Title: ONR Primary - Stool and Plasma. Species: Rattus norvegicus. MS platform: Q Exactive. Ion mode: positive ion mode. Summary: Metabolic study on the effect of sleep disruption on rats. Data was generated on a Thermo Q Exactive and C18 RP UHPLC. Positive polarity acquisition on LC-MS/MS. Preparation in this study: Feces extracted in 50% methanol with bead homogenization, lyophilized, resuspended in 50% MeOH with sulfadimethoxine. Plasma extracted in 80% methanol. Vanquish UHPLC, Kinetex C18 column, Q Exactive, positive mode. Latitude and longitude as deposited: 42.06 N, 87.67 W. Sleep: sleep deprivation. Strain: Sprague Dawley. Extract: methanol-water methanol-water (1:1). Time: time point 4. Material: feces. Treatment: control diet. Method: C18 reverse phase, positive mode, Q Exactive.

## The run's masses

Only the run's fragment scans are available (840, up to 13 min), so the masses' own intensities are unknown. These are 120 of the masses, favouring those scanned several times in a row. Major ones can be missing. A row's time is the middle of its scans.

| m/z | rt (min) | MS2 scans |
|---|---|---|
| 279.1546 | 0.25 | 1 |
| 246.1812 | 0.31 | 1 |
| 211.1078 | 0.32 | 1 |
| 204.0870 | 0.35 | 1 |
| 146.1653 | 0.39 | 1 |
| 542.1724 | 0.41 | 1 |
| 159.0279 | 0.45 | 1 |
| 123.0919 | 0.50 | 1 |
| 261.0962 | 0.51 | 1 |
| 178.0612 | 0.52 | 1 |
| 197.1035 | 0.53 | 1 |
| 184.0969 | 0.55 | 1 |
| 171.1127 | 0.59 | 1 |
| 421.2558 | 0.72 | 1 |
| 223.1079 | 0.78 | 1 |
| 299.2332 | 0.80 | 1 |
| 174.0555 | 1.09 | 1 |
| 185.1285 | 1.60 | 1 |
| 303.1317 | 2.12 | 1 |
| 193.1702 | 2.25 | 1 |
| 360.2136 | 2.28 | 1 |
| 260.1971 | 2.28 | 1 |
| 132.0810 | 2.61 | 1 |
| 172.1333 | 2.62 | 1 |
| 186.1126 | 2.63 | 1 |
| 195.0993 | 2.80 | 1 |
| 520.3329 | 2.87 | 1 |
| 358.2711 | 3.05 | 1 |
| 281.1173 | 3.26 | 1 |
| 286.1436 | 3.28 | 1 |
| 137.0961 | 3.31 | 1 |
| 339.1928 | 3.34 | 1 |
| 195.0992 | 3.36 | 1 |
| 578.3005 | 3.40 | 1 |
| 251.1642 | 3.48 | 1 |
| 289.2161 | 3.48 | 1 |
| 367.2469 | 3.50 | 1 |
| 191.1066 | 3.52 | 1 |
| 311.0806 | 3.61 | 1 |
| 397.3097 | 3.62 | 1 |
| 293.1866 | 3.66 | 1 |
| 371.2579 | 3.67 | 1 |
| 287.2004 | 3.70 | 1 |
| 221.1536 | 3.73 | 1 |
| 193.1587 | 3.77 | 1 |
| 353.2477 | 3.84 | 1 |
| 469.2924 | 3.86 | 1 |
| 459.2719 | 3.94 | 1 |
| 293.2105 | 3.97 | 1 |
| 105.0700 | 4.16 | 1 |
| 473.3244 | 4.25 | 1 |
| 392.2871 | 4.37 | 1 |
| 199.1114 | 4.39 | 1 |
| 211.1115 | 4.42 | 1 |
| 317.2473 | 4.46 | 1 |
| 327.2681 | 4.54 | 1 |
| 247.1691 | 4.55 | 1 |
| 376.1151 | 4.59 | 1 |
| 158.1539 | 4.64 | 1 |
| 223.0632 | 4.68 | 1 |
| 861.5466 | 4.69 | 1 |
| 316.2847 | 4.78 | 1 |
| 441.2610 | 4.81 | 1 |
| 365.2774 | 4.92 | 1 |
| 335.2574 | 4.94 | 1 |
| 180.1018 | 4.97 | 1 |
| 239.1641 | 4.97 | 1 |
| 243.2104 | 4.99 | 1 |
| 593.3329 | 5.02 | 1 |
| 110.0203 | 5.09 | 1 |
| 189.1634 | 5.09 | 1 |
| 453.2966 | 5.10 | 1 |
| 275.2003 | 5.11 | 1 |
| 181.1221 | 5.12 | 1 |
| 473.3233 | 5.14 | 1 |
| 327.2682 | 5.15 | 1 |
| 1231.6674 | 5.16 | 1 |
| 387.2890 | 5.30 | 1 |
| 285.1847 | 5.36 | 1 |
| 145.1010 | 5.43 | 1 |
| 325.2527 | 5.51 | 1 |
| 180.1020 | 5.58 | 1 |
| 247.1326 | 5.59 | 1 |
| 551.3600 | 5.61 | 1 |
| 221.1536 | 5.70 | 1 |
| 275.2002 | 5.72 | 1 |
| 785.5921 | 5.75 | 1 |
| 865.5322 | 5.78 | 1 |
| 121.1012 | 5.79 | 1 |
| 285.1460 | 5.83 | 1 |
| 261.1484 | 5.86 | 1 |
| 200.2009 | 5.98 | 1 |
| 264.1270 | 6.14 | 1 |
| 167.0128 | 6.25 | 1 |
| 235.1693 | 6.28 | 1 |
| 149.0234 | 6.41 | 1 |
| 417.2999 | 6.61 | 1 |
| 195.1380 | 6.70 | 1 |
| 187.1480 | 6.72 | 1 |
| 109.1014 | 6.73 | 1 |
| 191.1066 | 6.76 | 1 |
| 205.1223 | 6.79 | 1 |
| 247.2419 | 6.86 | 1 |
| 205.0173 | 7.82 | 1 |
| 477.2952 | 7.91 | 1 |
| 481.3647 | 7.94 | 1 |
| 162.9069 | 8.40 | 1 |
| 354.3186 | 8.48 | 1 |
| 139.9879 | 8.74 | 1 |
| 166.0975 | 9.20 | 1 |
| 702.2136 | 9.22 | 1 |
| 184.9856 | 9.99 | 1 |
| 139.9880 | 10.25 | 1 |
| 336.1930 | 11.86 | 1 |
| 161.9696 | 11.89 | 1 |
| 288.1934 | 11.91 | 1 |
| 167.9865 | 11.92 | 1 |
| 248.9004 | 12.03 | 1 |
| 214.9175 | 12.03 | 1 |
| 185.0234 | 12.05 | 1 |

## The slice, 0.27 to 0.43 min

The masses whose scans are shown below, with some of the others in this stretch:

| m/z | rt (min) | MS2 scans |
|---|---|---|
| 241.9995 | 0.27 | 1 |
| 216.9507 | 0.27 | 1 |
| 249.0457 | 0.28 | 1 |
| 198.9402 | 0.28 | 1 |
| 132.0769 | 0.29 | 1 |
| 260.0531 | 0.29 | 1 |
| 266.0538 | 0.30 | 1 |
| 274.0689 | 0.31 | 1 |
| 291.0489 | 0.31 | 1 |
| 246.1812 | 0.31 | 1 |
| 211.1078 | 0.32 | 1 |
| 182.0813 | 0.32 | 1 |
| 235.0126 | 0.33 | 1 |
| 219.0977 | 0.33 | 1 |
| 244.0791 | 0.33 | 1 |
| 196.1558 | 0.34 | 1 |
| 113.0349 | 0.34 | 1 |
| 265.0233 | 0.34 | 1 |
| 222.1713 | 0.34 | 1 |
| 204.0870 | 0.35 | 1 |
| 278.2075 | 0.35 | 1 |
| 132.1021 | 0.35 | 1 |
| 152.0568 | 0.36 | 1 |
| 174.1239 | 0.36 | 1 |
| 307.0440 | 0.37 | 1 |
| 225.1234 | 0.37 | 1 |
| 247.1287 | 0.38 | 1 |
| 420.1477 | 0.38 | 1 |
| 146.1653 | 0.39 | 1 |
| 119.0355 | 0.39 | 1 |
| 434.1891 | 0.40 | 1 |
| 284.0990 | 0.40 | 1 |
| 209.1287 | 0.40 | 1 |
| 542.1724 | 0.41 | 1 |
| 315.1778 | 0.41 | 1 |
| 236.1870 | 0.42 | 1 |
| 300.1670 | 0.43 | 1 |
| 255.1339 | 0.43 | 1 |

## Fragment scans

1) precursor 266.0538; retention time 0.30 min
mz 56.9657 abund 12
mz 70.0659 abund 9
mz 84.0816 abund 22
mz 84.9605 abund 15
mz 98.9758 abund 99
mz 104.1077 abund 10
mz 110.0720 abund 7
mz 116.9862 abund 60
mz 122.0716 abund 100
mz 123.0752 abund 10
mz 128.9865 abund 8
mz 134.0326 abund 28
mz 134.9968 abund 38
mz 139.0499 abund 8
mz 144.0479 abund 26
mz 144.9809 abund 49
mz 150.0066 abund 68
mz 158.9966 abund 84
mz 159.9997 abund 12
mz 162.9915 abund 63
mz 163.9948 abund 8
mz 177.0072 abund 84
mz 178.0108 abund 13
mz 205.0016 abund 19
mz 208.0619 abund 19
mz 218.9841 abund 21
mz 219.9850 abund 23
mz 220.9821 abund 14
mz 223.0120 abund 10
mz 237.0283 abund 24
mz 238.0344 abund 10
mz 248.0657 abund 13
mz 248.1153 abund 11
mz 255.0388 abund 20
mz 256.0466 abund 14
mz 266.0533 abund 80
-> Ion C9H13KN3O4+, likely [M+K]+ of C9H13N3O4; structure open. Confidence 0.84.
Possible structures for C9H13N3O4 [M+K]+ (probability):
Deoxycytidine, N=c1ccn(C2CC(O)C(CO)O2)c(O)n1 (28%)
other (72%)
Assigned peaks:
266.0533 C9H13KN3O4+ precursor
237.0283 C8H10KN2O4+
223.0120 C7H8KN2O4+
205.0016 C7H6KN2O3+
177.0072 C6H6KN2O2+
162.9915 C5H4KN2O2+
158.9966 C6H4KN2O+
150.0066 C4H5KN3O+
139.0499 C6H7N2O2+
134.9968 C4H4KN2O+
122.0716 C6H8N3+
116.9862 C4H2KN2+
110.0720 C5H8N3+
84.0816 C5H10N+
70.0659 C4H8N+

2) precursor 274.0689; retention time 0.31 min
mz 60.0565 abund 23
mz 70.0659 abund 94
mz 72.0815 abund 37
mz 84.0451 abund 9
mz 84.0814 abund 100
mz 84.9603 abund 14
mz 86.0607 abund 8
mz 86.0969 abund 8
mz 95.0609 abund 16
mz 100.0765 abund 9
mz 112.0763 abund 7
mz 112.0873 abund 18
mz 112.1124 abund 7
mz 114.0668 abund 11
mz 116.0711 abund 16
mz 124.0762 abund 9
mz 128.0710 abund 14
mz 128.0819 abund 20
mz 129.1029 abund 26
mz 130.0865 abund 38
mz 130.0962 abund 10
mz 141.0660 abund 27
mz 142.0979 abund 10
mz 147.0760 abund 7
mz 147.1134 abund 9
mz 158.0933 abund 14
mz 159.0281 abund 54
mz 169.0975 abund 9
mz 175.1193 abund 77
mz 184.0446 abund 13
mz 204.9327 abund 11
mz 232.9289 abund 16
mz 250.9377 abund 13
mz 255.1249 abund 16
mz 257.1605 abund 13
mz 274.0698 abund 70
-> Small ions: 169.0975 C8H13N2O2+, 142.0979 C6H12N3O+, 141.0660 C6H9N2O2+, 130.0865 C6H12NO2+, 129.1029 C6H13N2O+, 128.0819 C5H10N3O+, 128.0710 C6H10NO2+, 124.0762 C7H10NO+, 116.0711 C5H10NO2+, 114.0668 C4H8N3O+, 112.0873 C5H10N3+, 112.0763 C6H10NO+, 100.0765 C5H10NO+, 95.0609 C5H7N2+, 86.0969 C5H12N+, 86.0607 C4H8NO+, 84.0814 C5H10N+, 84.0451 C4H6NO+, 72.0815 C4H10N+, 70.0659 C4H8N+. Possible markers: 84.0814 (lysine or pipecolate immonium), 70.0659 (proline immonium). No formula scored well. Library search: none.

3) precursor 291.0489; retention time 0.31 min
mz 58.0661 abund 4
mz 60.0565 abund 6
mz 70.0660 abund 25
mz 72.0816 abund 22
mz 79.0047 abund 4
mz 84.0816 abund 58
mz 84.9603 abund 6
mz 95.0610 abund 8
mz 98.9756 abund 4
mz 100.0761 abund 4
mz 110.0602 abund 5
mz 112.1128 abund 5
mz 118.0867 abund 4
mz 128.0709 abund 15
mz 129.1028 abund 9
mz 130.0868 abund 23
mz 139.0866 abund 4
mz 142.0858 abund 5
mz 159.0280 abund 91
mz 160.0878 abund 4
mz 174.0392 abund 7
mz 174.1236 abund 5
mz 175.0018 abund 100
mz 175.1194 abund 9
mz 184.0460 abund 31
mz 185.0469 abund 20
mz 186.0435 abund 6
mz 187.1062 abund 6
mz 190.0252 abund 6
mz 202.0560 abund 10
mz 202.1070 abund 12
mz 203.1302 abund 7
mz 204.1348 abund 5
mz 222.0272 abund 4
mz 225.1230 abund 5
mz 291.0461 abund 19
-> Ion C10H12KN4O4+, likely [M+K]+ of C10H12N4O4; structure open. Another ion of the same compound would help confirm this. Confidence 0.78.
Assigned peaks:
222.0272 C7H9KN3O3+
186.0435 C8H9KN3+
185.0469 C9H5N4O+
175.0018 C5H4KN4O+
160.0878 C9H10N3+
142.0858 C7H12NO2+
139.0866 C7H11N2O+
128.0709 C6H10NO2+
110.0602 C6H8NO+
100.0761 C5H10NO+
95.0610 C5H7N2+
84.0816 C5H10N+
72.0816 C4H10N+
70.0660 C4H8N+
58.0661 C3H8N+

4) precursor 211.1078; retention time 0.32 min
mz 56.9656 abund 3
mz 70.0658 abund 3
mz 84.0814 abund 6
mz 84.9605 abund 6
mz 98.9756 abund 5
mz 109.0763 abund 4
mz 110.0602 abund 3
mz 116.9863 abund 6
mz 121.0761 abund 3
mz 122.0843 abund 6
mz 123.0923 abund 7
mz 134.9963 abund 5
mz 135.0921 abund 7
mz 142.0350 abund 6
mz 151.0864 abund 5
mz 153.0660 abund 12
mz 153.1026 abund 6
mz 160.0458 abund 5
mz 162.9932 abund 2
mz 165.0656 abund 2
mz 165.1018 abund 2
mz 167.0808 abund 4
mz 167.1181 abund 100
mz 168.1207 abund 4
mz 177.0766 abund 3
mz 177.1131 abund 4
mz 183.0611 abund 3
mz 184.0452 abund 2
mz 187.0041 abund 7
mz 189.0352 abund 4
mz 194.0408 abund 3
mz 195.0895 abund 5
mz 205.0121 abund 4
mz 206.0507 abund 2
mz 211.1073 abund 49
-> Composition C10H15N2O3+; not identified further. A better scan would help confirm this. Confidence 0.97.
Assigned peaks:
211.1073 C10H15N2O3+ precursor
167.1181 C9H15N2O+
153.1026 C8H13N2O+
153.0660 C7H9N2O2+
151.0864 C8H11N2O+
135.0921 C8H11N2+
123.0923 C7H11N2+
84.0814 C5H10N+

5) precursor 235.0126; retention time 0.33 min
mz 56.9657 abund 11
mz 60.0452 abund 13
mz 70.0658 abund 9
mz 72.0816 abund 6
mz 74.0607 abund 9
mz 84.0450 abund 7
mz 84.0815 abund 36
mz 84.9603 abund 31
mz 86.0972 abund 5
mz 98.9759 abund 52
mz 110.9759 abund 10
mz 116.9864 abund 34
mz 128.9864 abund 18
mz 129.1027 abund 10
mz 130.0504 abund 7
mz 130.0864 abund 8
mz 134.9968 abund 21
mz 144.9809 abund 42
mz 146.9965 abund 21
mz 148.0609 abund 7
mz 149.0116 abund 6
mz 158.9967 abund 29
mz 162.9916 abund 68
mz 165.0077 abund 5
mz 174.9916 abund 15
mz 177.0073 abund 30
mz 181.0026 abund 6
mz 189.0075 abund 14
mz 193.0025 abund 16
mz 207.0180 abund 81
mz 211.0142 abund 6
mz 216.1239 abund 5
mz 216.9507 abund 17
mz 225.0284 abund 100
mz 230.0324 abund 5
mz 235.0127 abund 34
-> Reads as calcium adduct ion (CaC6H11O7+). Confidence 0.51.

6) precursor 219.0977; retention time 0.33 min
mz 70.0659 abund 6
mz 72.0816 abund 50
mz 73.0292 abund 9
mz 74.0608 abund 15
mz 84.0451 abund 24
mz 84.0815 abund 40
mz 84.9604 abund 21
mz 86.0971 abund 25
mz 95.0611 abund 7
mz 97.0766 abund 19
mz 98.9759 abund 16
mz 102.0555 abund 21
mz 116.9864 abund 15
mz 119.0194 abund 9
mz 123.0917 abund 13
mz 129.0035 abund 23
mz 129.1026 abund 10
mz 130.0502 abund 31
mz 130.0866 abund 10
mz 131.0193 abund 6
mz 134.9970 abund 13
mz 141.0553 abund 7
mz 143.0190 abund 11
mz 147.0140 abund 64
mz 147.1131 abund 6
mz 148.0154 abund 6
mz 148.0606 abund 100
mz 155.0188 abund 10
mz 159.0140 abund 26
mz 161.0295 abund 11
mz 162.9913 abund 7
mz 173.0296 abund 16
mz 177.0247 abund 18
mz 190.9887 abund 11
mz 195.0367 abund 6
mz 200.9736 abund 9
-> Ion C8H15N2O5+, likely [M+H]+ of C8H14N2O5; structure open. Confidence 0.98. Class: Carboxylic acids and derivatives.
Possible structures for C8H14N2O5 [M+H]+ (probability):
Alanine glutamate, CC(N)C(=O)NC(CCC(=O)O)C(=O)O (47%)
other (53%)
Assigned peaks:
148.0606 C5H10NO4+
147.1131 C6H15N2O2+
141.0553 C7H9O3+
130.0866 C6H12NO2+
130.0502 C5H8NO3+
129.1026 C6H13N2O+
123.0917 C7H11N2+
102.0555 C4H8NO2+
97.0766 C5H9N2+
95.0611 C5H7N2+
86.0971 C5H12N+
84.0815 C5H10N+
84.0451 C4H6NO+
74.0608 C3H8NO+
73.0292 C3H5O2+
72.0816 C4H10N+
70.0659 C4H8N+

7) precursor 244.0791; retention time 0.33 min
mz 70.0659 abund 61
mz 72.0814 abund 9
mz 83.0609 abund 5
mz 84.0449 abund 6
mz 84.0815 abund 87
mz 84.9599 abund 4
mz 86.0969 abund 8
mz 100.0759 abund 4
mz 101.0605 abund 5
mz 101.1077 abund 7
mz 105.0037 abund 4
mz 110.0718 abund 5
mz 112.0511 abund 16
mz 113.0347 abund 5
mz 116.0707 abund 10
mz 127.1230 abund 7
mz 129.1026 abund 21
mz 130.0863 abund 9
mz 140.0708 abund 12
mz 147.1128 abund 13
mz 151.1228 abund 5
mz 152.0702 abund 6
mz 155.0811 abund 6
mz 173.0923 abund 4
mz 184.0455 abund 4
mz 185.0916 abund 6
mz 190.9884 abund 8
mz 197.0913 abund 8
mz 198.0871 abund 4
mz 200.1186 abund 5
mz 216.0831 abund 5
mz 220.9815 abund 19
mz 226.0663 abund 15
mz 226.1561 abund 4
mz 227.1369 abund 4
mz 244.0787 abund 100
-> Ion C8H15NNaO6+, likely [M+Na]+ of C8H15NO6; structure open. Confidence 0.90.
Possible structures for C8H15NO6 [M+Na]+ (probability):
CN(C=O)C1C(O)OC(CO)C(O)C1O (21%)
N-acetylglucosamine, CC(=O)NC1C(O)OC(CO)C(O)C1O (17%)
other (62%)
Assigned peaks:
244.0787 C8H15NNaO6+ precursor
152.0702 C8H10NO2+
140.0708 C7H10NO2+
130.0863 C6H12NO2+
116.0707 C5H10NO2+
101.0605 C5H9O2+
100.0759 C5H10NO+
86.0969 C5H12N+
84.0815 C5H10N+
84.0449 C4H6NO+
72.0814 C4H10N+
70.0659 C4H8N+

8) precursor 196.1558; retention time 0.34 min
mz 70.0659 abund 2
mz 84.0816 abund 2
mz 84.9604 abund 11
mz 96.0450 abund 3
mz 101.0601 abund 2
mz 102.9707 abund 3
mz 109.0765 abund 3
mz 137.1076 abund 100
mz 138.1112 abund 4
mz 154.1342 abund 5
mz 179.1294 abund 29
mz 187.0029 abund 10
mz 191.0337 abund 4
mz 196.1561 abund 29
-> Ion C9H18N5+, likely [M+H]+ of C9H17N5; structure open. Confidence 0.87.
Assigned peaks:
196.1561 C9H18N5+ precursor
179.1294 C9H15N4+
154.1342 C8H16N3+
137.1076 C8H13N2+

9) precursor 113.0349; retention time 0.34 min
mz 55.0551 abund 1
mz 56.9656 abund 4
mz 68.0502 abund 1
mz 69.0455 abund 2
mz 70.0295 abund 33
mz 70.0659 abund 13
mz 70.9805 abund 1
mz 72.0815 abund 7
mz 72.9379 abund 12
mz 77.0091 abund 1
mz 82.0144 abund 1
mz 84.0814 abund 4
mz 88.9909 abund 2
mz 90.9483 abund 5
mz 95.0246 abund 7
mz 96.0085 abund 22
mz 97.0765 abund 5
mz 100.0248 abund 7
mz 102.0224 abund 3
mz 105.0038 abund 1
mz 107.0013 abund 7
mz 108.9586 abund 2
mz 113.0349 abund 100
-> Ion C4H5N2O2+, likely [M+H]+ of C4H4N2O2; structure open.

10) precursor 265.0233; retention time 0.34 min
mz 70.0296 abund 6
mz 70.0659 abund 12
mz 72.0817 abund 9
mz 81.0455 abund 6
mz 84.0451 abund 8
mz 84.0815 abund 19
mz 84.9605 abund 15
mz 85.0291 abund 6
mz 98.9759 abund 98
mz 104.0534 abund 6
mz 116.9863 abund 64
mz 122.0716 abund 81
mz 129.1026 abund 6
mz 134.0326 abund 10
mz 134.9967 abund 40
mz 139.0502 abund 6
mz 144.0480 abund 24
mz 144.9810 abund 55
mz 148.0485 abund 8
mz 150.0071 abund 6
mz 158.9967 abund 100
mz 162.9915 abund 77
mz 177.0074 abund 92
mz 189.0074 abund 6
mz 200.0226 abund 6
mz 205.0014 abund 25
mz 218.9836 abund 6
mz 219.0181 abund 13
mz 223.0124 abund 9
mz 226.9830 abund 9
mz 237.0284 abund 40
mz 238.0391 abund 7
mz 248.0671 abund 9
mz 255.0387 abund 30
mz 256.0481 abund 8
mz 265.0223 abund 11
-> Reads as calcium adduct ion (CaC7H13O8+). Confidence 0.52.

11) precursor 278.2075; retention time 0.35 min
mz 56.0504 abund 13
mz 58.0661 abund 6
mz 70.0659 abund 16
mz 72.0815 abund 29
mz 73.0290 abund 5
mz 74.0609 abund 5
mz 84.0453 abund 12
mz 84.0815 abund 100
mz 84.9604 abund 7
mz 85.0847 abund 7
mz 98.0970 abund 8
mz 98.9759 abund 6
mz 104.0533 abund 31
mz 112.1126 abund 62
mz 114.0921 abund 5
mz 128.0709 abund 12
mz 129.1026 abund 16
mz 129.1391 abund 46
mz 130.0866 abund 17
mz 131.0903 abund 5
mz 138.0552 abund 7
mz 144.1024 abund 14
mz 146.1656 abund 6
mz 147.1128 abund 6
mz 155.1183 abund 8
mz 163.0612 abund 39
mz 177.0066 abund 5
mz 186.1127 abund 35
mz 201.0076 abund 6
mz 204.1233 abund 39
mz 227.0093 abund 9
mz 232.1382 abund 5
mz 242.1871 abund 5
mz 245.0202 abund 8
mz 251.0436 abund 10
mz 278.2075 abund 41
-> Ion C12H28N3O4+, likely [M+H]+ of C12H27N3O4; structure open. Confidence 0.72.
Possible structures for C12H27N3O4 [M+H]+ (probability):
NCCCNCCCCNCC(=O)C(O)C(O)CO (in silico) (7%)
NCCCNCCCCNC(=O)CC(O)C(O)CO (in silico) (5%)
other (88%)
Assigned peaks:
278.2075 C12H28N3O4+ precursor
242.1871 C12H24N3O2+
204.1233 C9H18NO4+
186.1127 C9H16NO3+
147.1128 C6H15N2O2+
146.1656 C7H20N3+
144.1024 C7H14NO2+
138.0552 C7H8NO2+
130.0866 C6H12NO2+
129.1391 C7H17N2+
129.1026 C6H13N2O+
128.0709 C6H10NO2+
114.0921 C6H12NO+
112.1126 C7H14N+
98.0970 C6H12N+
84.0815 C5H10N+
84.0453 C4H6NO+
74.0609 C3H8NO+
73.0290 C3H5O2+
72.0815 C4H10N+
70.0659 C4H8N+
58.0661 C3H8N+
56.0504 C3H6N+

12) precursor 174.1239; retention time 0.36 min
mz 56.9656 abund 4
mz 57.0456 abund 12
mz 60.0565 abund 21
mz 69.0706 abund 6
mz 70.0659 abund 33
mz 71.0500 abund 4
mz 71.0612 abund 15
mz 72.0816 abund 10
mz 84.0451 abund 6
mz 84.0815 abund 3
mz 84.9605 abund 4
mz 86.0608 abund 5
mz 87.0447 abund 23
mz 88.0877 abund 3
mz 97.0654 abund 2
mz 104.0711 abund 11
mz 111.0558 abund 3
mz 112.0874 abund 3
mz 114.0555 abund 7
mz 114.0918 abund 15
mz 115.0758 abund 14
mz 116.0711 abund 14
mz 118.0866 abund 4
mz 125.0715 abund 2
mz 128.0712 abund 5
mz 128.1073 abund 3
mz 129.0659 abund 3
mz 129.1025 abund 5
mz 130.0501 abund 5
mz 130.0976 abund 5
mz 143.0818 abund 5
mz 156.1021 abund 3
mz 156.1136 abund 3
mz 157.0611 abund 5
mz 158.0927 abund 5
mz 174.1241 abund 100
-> Ion C7H16N3O2+, likely [M+H]+ of C7H15N3O2; structure open. Confidence 0.89. Class: Carboxylic acids and derivatives.
Possible structures for C7H15N3O2 [M+H]+ (probability):
CN=C(NC)NCCCC(=O)O (in silico) (21%)
other (79%)
Assigned peaks:
174.1241 C7H16N3O2+ precursor
158.0927 C6H12N3O2+
156.1136 C7H14N3O+
143.0818 C6H11N2O2+
130.0976 C5H12N3O+
129.1025 C6H13N2O+
129.0659 C5H9N2O2+
128.0712 C6H10NO2+
125.0715 C6H9N2O+
118.0866 C5H12NO2+
116.0711 C5H10NO2+
115.0758 C6H11O2+
114.0918 C6H12NO+
114.0555 C5H8NO2+
112.0874 C5H10N3+
111.0558 C5H7N2O+
104.0711 C4H10NO2+
97.0654 C6H9O+
88.0877 C3H10N3+
87.0447 C4H7O2+
86.0608 C4H8NO+
84.0815 C5H10N+
84.0451 C4H6NO+
72.0816 C4H10N+
71.0612 C3H7N2+
71.0500 C4H7O+
70.0659 C4H8N+
69.0706 C5H9+
57.0456 C2H5N2+

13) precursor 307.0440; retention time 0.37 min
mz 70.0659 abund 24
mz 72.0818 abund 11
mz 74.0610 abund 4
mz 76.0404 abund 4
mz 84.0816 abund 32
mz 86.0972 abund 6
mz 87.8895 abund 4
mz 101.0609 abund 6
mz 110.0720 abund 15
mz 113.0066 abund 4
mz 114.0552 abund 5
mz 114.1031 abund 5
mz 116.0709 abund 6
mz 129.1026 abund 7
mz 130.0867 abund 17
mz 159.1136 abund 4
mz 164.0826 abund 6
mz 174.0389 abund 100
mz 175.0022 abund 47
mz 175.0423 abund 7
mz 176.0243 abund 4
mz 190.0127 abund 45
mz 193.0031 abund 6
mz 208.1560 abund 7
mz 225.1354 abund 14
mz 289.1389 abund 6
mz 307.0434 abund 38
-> [M+K]+ of C10H12N4O5, probably Inosine, O=c1nc[nH]c2c1ncn2C1OC(CO)C(O)C1O. Confidence 0.82.
Assigned peaks:
307.0434 C10H12KN4O5+ precursor
175.0022 C5H4KN4O+
174.0389 C4H6N4O4+•
164.0826 C8H10N3O+
116.0709 C5H10NO2+
114.0552 C5H8NO2+
110.0720 C5H8N3+
101.0609 C5H9O2+
84.0816 C5H10N+
74.0610 C3H8NO+
72.0818 C4H10N+
70.0659 C4H8N+

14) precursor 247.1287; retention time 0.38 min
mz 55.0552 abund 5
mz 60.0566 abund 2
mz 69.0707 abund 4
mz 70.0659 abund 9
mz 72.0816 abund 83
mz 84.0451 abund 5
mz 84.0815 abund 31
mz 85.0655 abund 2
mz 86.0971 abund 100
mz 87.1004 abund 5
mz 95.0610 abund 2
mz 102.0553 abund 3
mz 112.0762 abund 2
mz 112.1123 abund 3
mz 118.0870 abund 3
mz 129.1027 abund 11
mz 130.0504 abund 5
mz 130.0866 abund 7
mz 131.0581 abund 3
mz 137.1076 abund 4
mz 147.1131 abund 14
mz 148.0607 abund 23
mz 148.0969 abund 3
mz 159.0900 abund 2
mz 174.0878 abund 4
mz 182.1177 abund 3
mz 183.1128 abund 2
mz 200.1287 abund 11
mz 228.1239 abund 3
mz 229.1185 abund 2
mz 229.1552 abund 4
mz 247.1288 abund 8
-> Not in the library, but it fragments like Leu-Glu (CC(C)CC(N)C(=O)NC(CCC(=O)O)C(=O)O) offset by -14.0157 = -CH2. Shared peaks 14, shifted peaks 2. That gives C10H18N2O5 ([M+H]+). The link is tentative.
Assigned peaks:
247.1288 C10H19N2O5+ precursor
229.1185 C10H17N2O4+
148.0607 C5H10NO4+
147.1131 C6H15N2O2+
130.0866 C6H12NO2+
130.0504 C5H8NO3+
129.1027 C6H13N2O+
118.0870 C5H12NO2+
102.0553 C4H8NO2+
86.0971 C5H12N+
84.0815 C5H10N+
84.0451 C4H6NO+
72.0816 C4H10N+
70.0659 C4H8N+
69.0707 C5H9+
55.0552 C4H7+

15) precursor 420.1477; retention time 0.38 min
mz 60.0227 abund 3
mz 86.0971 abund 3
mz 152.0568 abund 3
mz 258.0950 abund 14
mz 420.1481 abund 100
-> Ion C15H27NNaO11+, likely [M+Na]+ of C15H27NO11; structure open. A better scan would help confirm this. Confidence 0.78.
Assigned peaks:
420.1481 C15H27NNaO11+ precursor
258.0950 C9H17NNaO6+
152.0568 C4H10NO5+
86.0971 C5H12N+

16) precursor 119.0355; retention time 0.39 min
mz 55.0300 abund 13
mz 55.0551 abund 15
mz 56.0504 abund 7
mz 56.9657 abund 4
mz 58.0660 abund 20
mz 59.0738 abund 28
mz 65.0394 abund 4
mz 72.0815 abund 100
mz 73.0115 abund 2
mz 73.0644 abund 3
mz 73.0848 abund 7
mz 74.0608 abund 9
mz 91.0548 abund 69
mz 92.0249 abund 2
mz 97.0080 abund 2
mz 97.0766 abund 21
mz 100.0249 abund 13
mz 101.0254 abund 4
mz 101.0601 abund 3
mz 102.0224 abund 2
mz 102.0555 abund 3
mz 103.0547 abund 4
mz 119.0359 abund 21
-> Ion formula probably C5H3N4+. Another ion of the same compound would help confirm this.

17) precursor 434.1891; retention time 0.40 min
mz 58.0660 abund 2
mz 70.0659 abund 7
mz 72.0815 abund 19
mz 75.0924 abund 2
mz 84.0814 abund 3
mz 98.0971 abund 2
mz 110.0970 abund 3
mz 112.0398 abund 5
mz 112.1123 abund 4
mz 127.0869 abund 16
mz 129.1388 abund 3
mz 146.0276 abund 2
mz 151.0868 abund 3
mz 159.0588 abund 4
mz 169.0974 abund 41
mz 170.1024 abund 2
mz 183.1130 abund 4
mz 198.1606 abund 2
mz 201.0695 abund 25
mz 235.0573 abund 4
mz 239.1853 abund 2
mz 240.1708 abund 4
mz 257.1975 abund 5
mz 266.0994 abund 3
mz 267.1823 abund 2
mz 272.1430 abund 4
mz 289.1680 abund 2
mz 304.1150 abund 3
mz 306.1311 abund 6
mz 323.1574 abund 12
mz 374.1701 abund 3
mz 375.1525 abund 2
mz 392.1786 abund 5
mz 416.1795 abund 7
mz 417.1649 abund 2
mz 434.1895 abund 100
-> Ion C17H32N5O4S2+, likely [M+H]+ of C17H31N5O4S2; structure open. Confidence 0.87. Class: Carboxylic acids and derivatives.
Assigned peaks:
434.1895 C17H32N5O4S2+ precursor
417.1649 C17H29N4O4S2+
416.1795 C17H30N5O3S2+
392.1786 C15H30N5O3S2+
375.1525 C15H27N4O3S2+
323.1574 C12H27N4O2S2+
306.1311 C12H24N3O2S2+
304.1150 C12H22N3O2S2+
289.1680 C15H21N4O2+
272.1430 C12H22N3O2S+
267.1823 C13H23N4O2+
266.0994 C9H20N3O2S2+
257.1975 C12H25N4O2+
240.1708 C12H22N3O2+
235.0573 C8H15N2O2S2+
198.1606 C10H20N3O+
183.1130 C9H15N2O2+
169.0974 C8H13N2O2+
159.0588 C6H11N2OS+
151.0868 C8H11N2O+
146.0276 C5H8NO2S+
129.1388 C7H17N2+
127.0869 C6H11N2O+
112.1123 C7H14N+
112.0398 C5H6NO2+
110.0970 C7H12N+
98.0971 C6H12N+
84.0814 C5H10N+
75.0924 C3H11N2+
72.0815 C4H10N+
70.0659 C4H8N+
58.0660 C3H8N+

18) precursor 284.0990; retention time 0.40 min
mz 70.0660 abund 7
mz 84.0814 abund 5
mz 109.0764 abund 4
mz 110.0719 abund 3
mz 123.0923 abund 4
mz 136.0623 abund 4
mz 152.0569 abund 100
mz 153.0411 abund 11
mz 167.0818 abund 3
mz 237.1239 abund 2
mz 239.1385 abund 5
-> [M+H]+ of C10H13N5O5; best candidate, uncertain: Guanosine, Nc1nc2c(ncn2C2OC(CO)C(O)C2O)c(=O)[nH]1. Confidence 0.65. Class: Purine nucleosides.
Possible structures for C10H13N5O5 [M+H]+ (probability):
Guanosine, Nc1nc2c(ncn2C2OC(CO)C(O)C2O)c(=O)[nH]1 (65%)
other (35%)
Assigned peaks:
153.0411 C5H5N4O2+
152.0569 C5H6N5O+
84.0814 C5H10N+
70.0660 C4H8N+

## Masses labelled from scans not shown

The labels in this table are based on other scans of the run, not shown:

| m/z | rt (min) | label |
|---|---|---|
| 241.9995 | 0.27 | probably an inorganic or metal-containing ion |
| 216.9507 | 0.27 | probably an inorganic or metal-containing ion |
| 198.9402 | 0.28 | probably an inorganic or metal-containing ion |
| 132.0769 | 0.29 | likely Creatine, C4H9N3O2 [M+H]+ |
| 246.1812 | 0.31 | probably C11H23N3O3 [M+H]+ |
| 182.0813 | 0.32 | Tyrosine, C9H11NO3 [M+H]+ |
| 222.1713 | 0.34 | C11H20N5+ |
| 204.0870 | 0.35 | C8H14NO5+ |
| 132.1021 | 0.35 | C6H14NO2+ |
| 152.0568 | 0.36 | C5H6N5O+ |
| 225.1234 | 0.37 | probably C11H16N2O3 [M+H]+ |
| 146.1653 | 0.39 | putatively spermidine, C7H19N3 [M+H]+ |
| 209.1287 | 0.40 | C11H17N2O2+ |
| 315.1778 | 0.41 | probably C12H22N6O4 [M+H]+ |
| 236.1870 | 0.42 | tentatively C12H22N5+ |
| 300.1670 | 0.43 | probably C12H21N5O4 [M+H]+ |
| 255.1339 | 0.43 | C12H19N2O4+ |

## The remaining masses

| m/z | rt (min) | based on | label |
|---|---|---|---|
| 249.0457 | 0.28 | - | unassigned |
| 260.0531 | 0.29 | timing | probably [M+K]+ of the molecule that gives 244.0791 (C8H15NO6) |
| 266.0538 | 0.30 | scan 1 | probably C9H13N3O4 [M+K]+ |
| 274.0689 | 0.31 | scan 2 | unassigned |
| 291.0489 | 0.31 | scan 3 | probably C10H12N4O4 [M+K]+ |
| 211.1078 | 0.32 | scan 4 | probably C10H15N2O3+ |
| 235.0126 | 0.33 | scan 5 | probably a calcium adduct ion |
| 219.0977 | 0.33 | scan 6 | probably C8H14N2O5 [M+H]+ |
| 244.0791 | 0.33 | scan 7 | probably C8H15NO6 [M+Na]+ |
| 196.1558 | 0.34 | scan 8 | probably C9H17N5 [M+H]+ |
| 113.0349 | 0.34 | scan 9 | probably C4H4N2O2 [M+H]+ |
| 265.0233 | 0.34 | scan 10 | probably a calcium adduct ion |
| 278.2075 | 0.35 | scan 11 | probably C12H27N3O4 [M+H]+ |
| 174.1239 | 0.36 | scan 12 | probably C7H15N3O2 [M+H]+ |
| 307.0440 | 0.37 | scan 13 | likely Inosine, C10H12N4O5 [M+K]+ |
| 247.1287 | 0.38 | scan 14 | probably C10H18N2O5 [M+H]+ |
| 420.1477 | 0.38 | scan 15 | probably C15H27NO11 [M+Na]+ |
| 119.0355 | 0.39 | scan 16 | tentatively C5H3N4+ |
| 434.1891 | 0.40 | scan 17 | probably C17H31N5O4S2 [M+H]+ |
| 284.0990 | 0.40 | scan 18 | tentatively Guanosine, C10H13N5O5 [M+H]+ |
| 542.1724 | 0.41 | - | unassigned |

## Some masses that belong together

- At 0.33 min, 2 masses probably come from one molecule, C8H15NO6: 244.0791 [M+Na]+ and 260.0531 [M+K]+.